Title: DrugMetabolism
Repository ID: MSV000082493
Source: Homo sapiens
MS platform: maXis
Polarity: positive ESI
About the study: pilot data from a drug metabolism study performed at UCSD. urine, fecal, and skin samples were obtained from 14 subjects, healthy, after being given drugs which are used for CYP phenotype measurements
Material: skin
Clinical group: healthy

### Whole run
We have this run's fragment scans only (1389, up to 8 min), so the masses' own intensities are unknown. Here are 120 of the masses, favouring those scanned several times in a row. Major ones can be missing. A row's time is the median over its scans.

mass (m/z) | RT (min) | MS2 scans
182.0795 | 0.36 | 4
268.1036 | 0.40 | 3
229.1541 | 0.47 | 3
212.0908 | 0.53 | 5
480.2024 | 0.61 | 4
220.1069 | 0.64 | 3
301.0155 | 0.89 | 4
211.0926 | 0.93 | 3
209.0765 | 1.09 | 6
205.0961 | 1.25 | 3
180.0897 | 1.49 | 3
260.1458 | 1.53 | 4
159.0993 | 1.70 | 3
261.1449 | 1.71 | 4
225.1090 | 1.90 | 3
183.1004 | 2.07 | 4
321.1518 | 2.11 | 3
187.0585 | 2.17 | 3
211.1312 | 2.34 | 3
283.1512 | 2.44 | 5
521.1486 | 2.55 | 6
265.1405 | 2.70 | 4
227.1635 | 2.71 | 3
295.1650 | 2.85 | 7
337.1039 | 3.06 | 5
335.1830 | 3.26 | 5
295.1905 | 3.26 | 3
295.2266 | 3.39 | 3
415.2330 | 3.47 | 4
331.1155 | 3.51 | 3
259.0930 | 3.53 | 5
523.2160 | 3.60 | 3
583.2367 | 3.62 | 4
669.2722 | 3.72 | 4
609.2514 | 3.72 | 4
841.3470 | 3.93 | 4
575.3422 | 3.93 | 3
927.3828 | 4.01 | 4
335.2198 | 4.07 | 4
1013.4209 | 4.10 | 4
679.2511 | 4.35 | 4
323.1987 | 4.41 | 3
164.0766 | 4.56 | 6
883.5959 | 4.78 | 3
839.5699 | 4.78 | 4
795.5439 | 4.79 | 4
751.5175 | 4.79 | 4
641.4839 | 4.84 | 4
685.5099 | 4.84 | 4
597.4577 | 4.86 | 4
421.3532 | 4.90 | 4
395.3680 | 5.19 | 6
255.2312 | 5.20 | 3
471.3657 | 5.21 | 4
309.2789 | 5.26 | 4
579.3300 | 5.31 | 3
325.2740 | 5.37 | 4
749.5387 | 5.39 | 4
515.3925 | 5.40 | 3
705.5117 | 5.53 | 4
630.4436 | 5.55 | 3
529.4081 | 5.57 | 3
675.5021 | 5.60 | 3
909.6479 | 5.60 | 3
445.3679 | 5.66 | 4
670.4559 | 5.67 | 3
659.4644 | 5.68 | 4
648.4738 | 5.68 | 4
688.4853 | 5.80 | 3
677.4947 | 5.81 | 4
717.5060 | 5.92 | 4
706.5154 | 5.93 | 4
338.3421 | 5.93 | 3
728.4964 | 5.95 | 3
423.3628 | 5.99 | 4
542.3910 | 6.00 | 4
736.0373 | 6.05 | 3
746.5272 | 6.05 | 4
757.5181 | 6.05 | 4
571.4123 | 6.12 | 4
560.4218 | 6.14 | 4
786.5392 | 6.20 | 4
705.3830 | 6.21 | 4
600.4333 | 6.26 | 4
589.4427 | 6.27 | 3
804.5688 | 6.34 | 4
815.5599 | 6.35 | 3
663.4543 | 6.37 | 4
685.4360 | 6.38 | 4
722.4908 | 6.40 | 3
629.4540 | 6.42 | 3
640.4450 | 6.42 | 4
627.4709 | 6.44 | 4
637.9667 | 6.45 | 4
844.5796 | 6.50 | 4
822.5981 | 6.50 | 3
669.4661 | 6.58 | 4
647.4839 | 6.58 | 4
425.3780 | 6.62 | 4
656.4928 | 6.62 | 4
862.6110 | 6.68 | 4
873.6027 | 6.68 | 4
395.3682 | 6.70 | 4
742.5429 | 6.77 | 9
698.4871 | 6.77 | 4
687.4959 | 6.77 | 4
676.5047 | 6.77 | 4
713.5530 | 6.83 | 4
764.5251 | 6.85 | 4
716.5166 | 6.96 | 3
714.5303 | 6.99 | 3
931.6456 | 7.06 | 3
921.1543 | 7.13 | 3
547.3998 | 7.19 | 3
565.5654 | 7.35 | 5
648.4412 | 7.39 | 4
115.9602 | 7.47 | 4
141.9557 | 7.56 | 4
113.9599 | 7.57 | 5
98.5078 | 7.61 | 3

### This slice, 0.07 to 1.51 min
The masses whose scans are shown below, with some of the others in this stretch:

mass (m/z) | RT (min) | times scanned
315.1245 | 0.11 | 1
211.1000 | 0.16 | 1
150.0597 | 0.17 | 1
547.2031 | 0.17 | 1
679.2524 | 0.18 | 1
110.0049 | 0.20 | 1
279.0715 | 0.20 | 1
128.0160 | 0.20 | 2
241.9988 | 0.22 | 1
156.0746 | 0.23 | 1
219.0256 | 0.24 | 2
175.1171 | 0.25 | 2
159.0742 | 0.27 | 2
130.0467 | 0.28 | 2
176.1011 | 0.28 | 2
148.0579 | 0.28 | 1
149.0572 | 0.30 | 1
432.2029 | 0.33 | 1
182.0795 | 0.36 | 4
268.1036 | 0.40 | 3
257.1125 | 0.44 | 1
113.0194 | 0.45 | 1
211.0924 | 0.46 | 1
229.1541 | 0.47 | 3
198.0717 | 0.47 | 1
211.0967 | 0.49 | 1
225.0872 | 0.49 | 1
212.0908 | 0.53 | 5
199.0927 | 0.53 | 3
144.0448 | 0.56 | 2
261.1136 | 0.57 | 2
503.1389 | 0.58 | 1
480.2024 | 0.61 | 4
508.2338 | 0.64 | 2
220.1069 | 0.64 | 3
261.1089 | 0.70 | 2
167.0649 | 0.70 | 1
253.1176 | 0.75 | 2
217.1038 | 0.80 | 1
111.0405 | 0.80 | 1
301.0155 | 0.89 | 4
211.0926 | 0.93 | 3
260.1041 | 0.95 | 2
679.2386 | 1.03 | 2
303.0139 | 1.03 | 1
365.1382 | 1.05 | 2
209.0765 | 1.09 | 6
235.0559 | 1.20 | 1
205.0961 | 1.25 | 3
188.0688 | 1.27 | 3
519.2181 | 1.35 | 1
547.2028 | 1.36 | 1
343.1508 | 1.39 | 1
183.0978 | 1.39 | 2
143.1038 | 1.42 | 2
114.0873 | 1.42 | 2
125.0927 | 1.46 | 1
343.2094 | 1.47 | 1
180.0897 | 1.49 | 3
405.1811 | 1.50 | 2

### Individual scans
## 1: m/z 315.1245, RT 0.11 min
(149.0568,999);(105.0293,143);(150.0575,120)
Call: Tentative composition C18H19O5+. This scan alone may not settle the call. Much of the strong signal is not assigned to this ion.

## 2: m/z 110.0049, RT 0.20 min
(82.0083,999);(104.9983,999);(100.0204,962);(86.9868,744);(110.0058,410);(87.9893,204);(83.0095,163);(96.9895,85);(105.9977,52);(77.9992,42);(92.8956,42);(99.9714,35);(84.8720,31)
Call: Tentative composition C5H4NS+. Another ion of the same compound would help confirm this. Much of the strong signal is not assigned to this ion.

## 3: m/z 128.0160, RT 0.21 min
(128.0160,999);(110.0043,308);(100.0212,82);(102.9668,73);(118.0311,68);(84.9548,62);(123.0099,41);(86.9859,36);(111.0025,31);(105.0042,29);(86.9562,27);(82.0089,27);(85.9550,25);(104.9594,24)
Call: C5H6NOS+; most likely C5H5NOS as [M+H]+. No structure assigned. Likely class: Pyridines and derivatives.
Ranked candidates for C5H5NOS [M+H]+:
  Pyrithione, On1ccccc1=S: 25%
  3-sulfanyl-1H-pyridin-2-one, O=c1[nH]cccc1S: 10%
  5-sulfanyl-1H-pyridin-2-one, O=c1ccc(S)c[nH]1: 10%
  3-hydroxy-1H-pyridine-2-thione, Oc1ccc[nH]c1=S: 5%
  3-hydroxy-1H-pyridine-4-thione, Oc1c[nH]ccc1=S: 3%
  none of these: 47%
Peak assignments:
  128.0160 = C5H6NOS+ (precursor)
  110.0043 = C5H4NS+ (loss of H2O)
  100.0212 = C4H6NS+ (loss of CO)

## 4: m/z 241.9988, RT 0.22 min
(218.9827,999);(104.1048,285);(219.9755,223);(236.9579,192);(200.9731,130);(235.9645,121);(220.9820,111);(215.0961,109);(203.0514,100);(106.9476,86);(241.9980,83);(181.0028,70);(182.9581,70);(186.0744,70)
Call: Likely inorganic or metal-containing ion. This scan alone may not settle the call.

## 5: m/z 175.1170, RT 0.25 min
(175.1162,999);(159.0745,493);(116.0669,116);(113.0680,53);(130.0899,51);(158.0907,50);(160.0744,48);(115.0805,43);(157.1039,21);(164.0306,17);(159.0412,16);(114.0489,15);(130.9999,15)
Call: Ion formula C6H15N4O2+; adduct and structure open.

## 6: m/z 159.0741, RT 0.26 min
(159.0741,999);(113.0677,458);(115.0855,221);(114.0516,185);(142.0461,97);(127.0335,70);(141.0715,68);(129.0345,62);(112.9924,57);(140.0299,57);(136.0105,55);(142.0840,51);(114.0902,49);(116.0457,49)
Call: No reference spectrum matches. Formula: undetermined. Mass differences fit NH3 to 142.0461, CH3NO to 114.0516, CH2O2 to 113.0677. Low-mass fragments fit 115.0855 C5H11N2O+.

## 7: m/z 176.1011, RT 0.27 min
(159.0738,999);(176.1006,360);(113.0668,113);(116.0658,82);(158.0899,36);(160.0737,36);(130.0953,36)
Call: Ion formula C6H14N3O3+; adduct and structure open. This scan alone may not settle the call.

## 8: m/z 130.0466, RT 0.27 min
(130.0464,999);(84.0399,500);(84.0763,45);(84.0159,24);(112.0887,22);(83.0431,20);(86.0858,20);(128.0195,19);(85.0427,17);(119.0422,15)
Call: Ion formula C3H9NNaO3+; adduct and structure open. This scan alone may not settle the call.
Peak assignments:
  130.0464 = C3H9NNaO3+ (precursor)
  84.0399 = C2H7NNaO+ (loss of CH2O2)

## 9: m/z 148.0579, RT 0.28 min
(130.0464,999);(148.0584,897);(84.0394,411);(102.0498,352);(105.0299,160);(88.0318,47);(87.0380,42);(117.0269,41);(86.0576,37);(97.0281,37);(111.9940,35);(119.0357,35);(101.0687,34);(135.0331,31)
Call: Tentative composition C3H11NNaO4+. Another ion of the same compound would help confirm this.
Peak assignments:
  148.0584 = C3H11NNaO4+ (precursor)
  130.0464 = C3H9NNaO3+ (loss of H2O)

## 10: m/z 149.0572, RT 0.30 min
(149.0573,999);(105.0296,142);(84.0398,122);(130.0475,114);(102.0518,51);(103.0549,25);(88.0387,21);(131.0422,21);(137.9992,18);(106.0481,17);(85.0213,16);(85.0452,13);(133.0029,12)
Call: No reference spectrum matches. Formula: undetermined.

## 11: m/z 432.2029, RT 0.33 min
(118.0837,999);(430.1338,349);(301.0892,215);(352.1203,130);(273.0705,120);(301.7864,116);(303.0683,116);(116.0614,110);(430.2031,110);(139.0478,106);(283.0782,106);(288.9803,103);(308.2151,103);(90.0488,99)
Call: Tentative composition C23H30NO7+. This scan alone may not settle the call.

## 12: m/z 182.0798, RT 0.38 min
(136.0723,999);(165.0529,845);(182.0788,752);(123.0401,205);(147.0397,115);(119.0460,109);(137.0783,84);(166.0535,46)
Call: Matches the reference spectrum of Tyrosine. Formula C9H11NO3, ion [M+H]+, structure O=C(O)C(N)Cc1ccc(O)cc1. (Organic acids and derivatives / Carboxylic acids and derivatives).
Peak assignments:
  182.0788 = C9H12NO3+ (precursor)
  165.0529 = C9H9O3+ (loss of NH3)

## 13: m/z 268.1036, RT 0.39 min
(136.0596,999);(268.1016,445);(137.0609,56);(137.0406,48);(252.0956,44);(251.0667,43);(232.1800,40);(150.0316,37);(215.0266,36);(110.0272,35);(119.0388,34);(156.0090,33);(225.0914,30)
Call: C10H14N5O4+; most likely C10H13N5O4 as [M+H]+. No structure assigned. This scan alone may not settle the call.
Ranked candidates for C10H13N5O4 [M+H]+:
  Adenosine, Nc1ncnc2c1ncn2C1OC(CO)C(O)C1O: 20%
  2-(6-aminopurin-9-yl)-5-(hydroxymethyl)oxolane-2,4-diol, Nc1ncnc2c1ncn2C1(O)CC(O)C(CO)O1: 3%
  none of these: 77%

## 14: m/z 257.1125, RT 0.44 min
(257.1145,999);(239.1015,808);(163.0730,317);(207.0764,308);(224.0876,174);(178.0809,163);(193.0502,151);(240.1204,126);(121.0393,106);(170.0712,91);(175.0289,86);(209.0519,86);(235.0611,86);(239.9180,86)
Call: Tentative composition C11H17N2O5+. This scan alone may not settle the call.
Ranked candidates for C11H16N2O5 [M+H]+:
  1-(beta-Ribofuranosyl)-1,4-dihydronicotinamide, NC(=O)C1=CN(C2OC(CO)C(O)C2O)C=CC1: 31%
  Cc1cn(C2OC(CO)C(O)C2O)c(=O)nc1C: 3%
  none of these: 66%
Peak assignments:
  257.1145 = C11H17N2O5+ (precursor)
  239.1015 = C11H15N2O4+ (loss of H2O)
  207.0764 = C10H11N2O3+
  193.0502 = C10H9O4+
  163.0730 = C10H11O2+ (loss of CH6N2O3)
  121.0393 = C6H5N2O+

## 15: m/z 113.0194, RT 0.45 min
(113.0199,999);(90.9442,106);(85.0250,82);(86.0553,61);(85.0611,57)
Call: Likely inorganic or metal-containing ion. This scan alone may not settle the call.

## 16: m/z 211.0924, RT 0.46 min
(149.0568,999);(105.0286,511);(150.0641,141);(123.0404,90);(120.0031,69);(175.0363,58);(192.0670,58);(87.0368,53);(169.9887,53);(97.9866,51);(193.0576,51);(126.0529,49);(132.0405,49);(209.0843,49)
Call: Tentative composition C9H16NaO4+. This scan alone may not settle the call.
Peak assignments:
  149.0568 = C7H10NaO2+ (loss of C2H6O2)
  123.0404 = C5H8NaO2+ (loss of C4H8O2)

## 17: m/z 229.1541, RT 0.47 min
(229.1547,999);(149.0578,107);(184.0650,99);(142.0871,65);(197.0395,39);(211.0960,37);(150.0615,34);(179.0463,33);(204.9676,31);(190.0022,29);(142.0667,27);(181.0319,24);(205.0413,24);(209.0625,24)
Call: Tentative composition C11H21N2O3+. Another ion of the same compound would help confirm this.

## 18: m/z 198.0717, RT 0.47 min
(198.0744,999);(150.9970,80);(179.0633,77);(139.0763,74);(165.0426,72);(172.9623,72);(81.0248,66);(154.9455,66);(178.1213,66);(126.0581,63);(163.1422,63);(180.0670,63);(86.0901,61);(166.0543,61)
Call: Tentative composition C7H13NNaO4+. This scan alone may not settle the call.

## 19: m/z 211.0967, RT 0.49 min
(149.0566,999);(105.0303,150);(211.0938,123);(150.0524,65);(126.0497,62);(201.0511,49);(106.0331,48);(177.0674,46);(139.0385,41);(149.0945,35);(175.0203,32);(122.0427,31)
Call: Ion formula C11H15O4+; adduct and structure open. This scan alone may not settle the call. Much of the strong signal is not assigned to this ion.

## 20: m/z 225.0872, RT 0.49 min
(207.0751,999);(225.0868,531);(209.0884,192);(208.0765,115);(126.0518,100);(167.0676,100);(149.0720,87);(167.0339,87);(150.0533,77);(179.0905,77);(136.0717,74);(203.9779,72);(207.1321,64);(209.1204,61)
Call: Tentative composition C10H13N2O4+.
Peak assignments:
  225.0868 = C10H13N2O4+ (precursor)
  207.0751 = C10H11N2O3+ (loss of H2O)
  167.0339 = C8H7O4+ (loss of C2H6N2)
  150.0533 = C8H8NO2+ (loss of C2H5NO2)
  149.0720 = C8H9N2O+ (loss of C2H4O3)

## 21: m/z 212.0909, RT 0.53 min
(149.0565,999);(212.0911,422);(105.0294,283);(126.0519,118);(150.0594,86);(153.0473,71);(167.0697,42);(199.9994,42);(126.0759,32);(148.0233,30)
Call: C10H14NO4+; most likely C10H10O4 as [M+NH4]+. No structure assigned. Much of the strong signal is not assigned to this ion.

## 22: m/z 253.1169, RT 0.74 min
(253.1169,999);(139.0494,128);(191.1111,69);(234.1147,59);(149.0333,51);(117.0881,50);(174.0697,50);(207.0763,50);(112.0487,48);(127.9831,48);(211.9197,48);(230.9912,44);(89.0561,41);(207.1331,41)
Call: Tentative composition C12H17N2O4+. This scan alone may not settle the call.

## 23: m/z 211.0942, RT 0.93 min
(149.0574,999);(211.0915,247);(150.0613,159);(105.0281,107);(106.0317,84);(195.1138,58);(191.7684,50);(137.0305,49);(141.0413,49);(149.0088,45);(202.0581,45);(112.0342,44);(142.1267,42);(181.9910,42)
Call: [M+H]+ of C11H14O4; best candidate, uncertain: 2-(2-Hydroxyethoxy)ethyl benzoate, O=C(OCCOCCO)c1ccccc1. Likely class: Benzene and substituted derivatives. This scan alone may not settle the call.
Ranked candidates for C11H14O4 [M+H]+:
  2-(2-Hydroxyethoxy)ethyl benzoate, O=C(OCCOCCO)c1ccccc1: 64%
  none of these: 36%
Peak assignments:
  149.0574 = C9H9O2+ (loss of C2H6O2)

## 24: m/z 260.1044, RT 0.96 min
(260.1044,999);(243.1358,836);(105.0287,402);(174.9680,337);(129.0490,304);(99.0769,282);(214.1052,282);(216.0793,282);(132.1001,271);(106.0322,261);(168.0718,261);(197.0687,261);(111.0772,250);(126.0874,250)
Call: Tentative composition C13H14N3O3+. This scan alone may not settle the call.

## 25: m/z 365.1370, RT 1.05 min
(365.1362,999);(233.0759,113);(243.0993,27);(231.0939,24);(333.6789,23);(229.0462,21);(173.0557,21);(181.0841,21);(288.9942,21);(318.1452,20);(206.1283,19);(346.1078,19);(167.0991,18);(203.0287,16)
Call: [M+Na]+ of C20H22O5; a weak lead is Di(propylene glycol) dibenzoate, CC(COCC(C)OC(=O)c1ccccc1)OC(=O)c1ccccc1 or something close to it. Another ion of the same compound would help confirm this.
Peak assignments:
  365.1362 = C20H22NaO5+ (precursor)
  233.0759 = C11H14NaO4+
  203.0287 = C9H8NaO4+
  173.0557 = C9H10NaO2+

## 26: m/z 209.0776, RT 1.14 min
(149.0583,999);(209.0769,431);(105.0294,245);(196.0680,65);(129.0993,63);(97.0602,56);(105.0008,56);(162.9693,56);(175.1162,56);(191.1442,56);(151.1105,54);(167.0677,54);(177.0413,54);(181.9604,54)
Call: Tentative composition C9H14NaO4+.
Peak assignments:
  209.0769 = C9H14NaO4+ (precursor)
  167.0677 = C7H12NaO3+ (loss of C2H2O)
  105.0294 = C5H6NaO+

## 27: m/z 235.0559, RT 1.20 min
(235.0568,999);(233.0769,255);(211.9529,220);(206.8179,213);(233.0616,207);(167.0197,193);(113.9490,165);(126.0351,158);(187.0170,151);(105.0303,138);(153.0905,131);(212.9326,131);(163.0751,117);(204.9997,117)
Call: Ion formula C10H12NaO5+; adduct and structure open. Another ion of the same compound would help confirm this.

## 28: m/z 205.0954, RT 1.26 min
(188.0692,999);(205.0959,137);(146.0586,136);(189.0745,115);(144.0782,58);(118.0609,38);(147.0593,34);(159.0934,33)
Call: [M+H]+ of C11H12N2O2, probably Tryptophan, NC(Cc1c[nH]c2ccccc12)C(=O)O. This scan alone may not settle the call.
Ranked candidates for C11H12N2O2 [M+H]+:
  Tryptophan, NC(Cc1c[nH]c2ccccc12)C(=O)O: 72%
  none of these: 28%
Peak assignments:
  205.0959 = C11H13N2O2+ (precursor)
  188.0692 = C11H10NO2+ (loss of NH3)
  146.0586 = C9H8NO+ (loss of C2H5NO)

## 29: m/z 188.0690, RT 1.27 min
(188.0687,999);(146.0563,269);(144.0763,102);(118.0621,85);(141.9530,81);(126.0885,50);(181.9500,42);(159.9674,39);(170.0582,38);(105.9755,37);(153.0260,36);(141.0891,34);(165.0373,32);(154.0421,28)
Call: Appears at about the same time as scan 28, and the two masses fit one molecule, C11H12N2O2, as [M+H]+ there and [M+H-NH3]+ here. That would make the ion C11H10NO2+.

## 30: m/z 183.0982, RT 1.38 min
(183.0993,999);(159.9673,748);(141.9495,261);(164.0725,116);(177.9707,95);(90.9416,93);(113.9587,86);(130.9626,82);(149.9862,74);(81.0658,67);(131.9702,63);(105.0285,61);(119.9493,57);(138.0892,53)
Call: Likely inorganic or metal-containing ion. This scan alone may not settle the call.

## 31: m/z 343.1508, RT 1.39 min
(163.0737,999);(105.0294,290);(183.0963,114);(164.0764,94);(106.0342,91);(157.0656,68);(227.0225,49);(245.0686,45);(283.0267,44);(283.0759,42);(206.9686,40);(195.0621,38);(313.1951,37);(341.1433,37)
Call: [M+H]+ of C20H22O5; best candidate, uncertain: Di(propylene glycol) dibenzoate, CC(COCC(C)OC(=O)c1ccccc1)OC(=O)c1ccccc1. Likely class: Benzene and substituted derivatives. This scan alone may not settle the call.
Ranked candidates for C20H22O5 [M+H]+:
  Di(propylene glycol) dibenzoate, CC(COCC(C)OC(=O)c1ccccc1)OC(=O)c1ccccc1: 53%
  2-(2-benzoyloxypropoxy)propyl benzoate, CC(COC(=O)c1ccccc1)OCC(C)OC(=O)c1ccccc1: 18%
  3-(3-benzoyloxypropoxy)propyl benzoate, O=C(OCCCOCCCOC(=O)c1ccccc1)c1ccccc1: 6%
  2-(1-benzoyloxypropan-2-yloxy)propyl benzoate, CC(COC(=O)c1ccccc1)OC(C)COC(=O)c1ccccc1: 6%
  none of these: 17%
Peak assignments:
  163.0737 = C10H11O2+
  157.0656 = C11H9O+

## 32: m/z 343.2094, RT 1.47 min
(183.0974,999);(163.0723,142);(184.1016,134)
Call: Ion formula C16H32NaO6+; adduct and structure open.
Peak assignments:
  183.0974 = C8H16NaO3+

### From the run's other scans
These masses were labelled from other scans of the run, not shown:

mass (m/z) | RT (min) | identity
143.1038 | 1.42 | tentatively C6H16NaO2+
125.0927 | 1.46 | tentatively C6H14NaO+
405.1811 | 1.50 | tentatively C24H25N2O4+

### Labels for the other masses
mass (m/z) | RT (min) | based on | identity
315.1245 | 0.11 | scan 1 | tentatively C18H19O5+ (the spectrum may be mixed)
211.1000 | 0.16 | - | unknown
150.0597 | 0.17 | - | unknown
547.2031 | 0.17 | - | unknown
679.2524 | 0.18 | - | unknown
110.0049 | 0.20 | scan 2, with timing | probably [M+H-H2O]+ of the molecule that gives 128.0160 (C5H5NOS)
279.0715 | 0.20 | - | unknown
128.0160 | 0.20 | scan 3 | probably C5H5NOS [M+H]+
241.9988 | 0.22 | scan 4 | probably an inorganic or metal-containing ion
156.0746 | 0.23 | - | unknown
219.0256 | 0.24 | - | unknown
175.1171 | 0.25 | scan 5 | probably C6H15N4O2+
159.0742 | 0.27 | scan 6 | unknown
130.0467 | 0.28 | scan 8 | probably C3H9NNaO3+
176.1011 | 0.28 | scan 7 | probably C6H14N3O3+
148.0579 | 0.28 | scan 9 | tentatively C3H11NNaO4+
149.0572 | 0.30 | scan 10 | unknown
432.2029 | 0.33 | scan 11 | tentatively C23H30NO7+
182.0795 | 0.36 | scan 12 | putatively Tyrosine, C9H11NO3 [M+H]+
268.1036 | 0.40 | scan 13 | probably C10H13N5O4 [M+H]+
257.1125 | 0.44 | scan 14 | tentatively C11H17N2O5+
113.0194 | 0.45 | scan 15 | probably an inorganic or metal-containing ion
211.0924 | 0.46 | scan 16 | tentatively C9H16NaO4+
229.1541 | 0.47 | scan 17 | tentatively C11H21N2O3+
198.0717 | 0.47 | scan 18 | tentatively C7H13NNaO4+
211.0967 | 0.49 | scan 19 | probably C11H15O4+ (the spectrum may be mixed)
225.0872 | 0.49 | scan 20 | tentatively C10H13N2O4+
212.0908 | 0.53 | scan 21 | probably C10H10O4 [M+NH4]+ (the spectrum may be mixed)
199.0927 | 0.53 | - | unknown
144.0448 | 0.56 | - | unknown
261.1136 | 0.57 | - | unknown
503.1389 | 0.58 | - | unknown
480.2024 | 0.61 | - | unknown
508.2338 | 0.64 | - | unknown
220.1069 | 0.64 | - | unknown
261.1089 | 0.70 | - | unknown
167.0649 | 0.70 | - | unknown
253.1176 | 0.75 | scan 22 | tentatively C12H17N2O4+
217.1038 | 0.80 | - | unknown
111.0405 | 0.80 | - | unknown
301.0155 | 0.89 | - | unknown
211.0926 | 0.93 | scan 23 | tentatively 2-(2-Hydroxyethoxy)ethyl benzoate, C11H14O4 [M+H]+, usually a lab contaminant
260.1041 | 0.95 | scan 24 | tentatively C13H14N3O3+
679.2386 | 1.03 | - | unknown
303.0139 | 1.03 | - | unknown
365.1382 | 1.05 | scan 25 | tentatively Di(propylene glycol) dibenzoate or an isomer, C20H22O5 [M+Na]+, usually a lab contaminant
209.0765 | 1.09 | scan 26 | tentatively C9H14NaO4+
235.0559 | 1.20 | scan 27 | probably C10H12NaO5+
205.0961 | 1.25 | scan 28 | likely Tryptophan, C11H12N2O2 [M+H]+
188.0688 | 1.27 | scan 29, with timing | probably [M+H-NH3]+ of the molecule that gives 205.0961 (likely Tryptophan)
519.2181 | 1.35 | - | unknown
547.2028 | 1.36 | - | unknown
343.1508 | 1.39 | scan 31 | tentatively Di(propylene glycol) dibenzoate, C20H22O5 [M+H]+, usually a lab contaminant
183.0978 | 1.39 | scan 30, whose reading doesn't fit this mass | unknown
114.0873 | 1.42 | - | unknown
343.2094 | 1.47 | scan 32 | C16H32NaO6+
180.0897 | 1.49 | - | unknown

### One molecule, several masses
- At 0.20 min, 2 masses probably come from one molecule, C5H5NOS: 128.0160 [M+H]+ and 110.0049 [M+H-H2O]+.
- At 1.25 min, 2 masses probably come from one molecule, likely Tryptophan (C11H12N2O2): 205.0961 [M+H]+ and 188.0688 [M+H-NH3]+.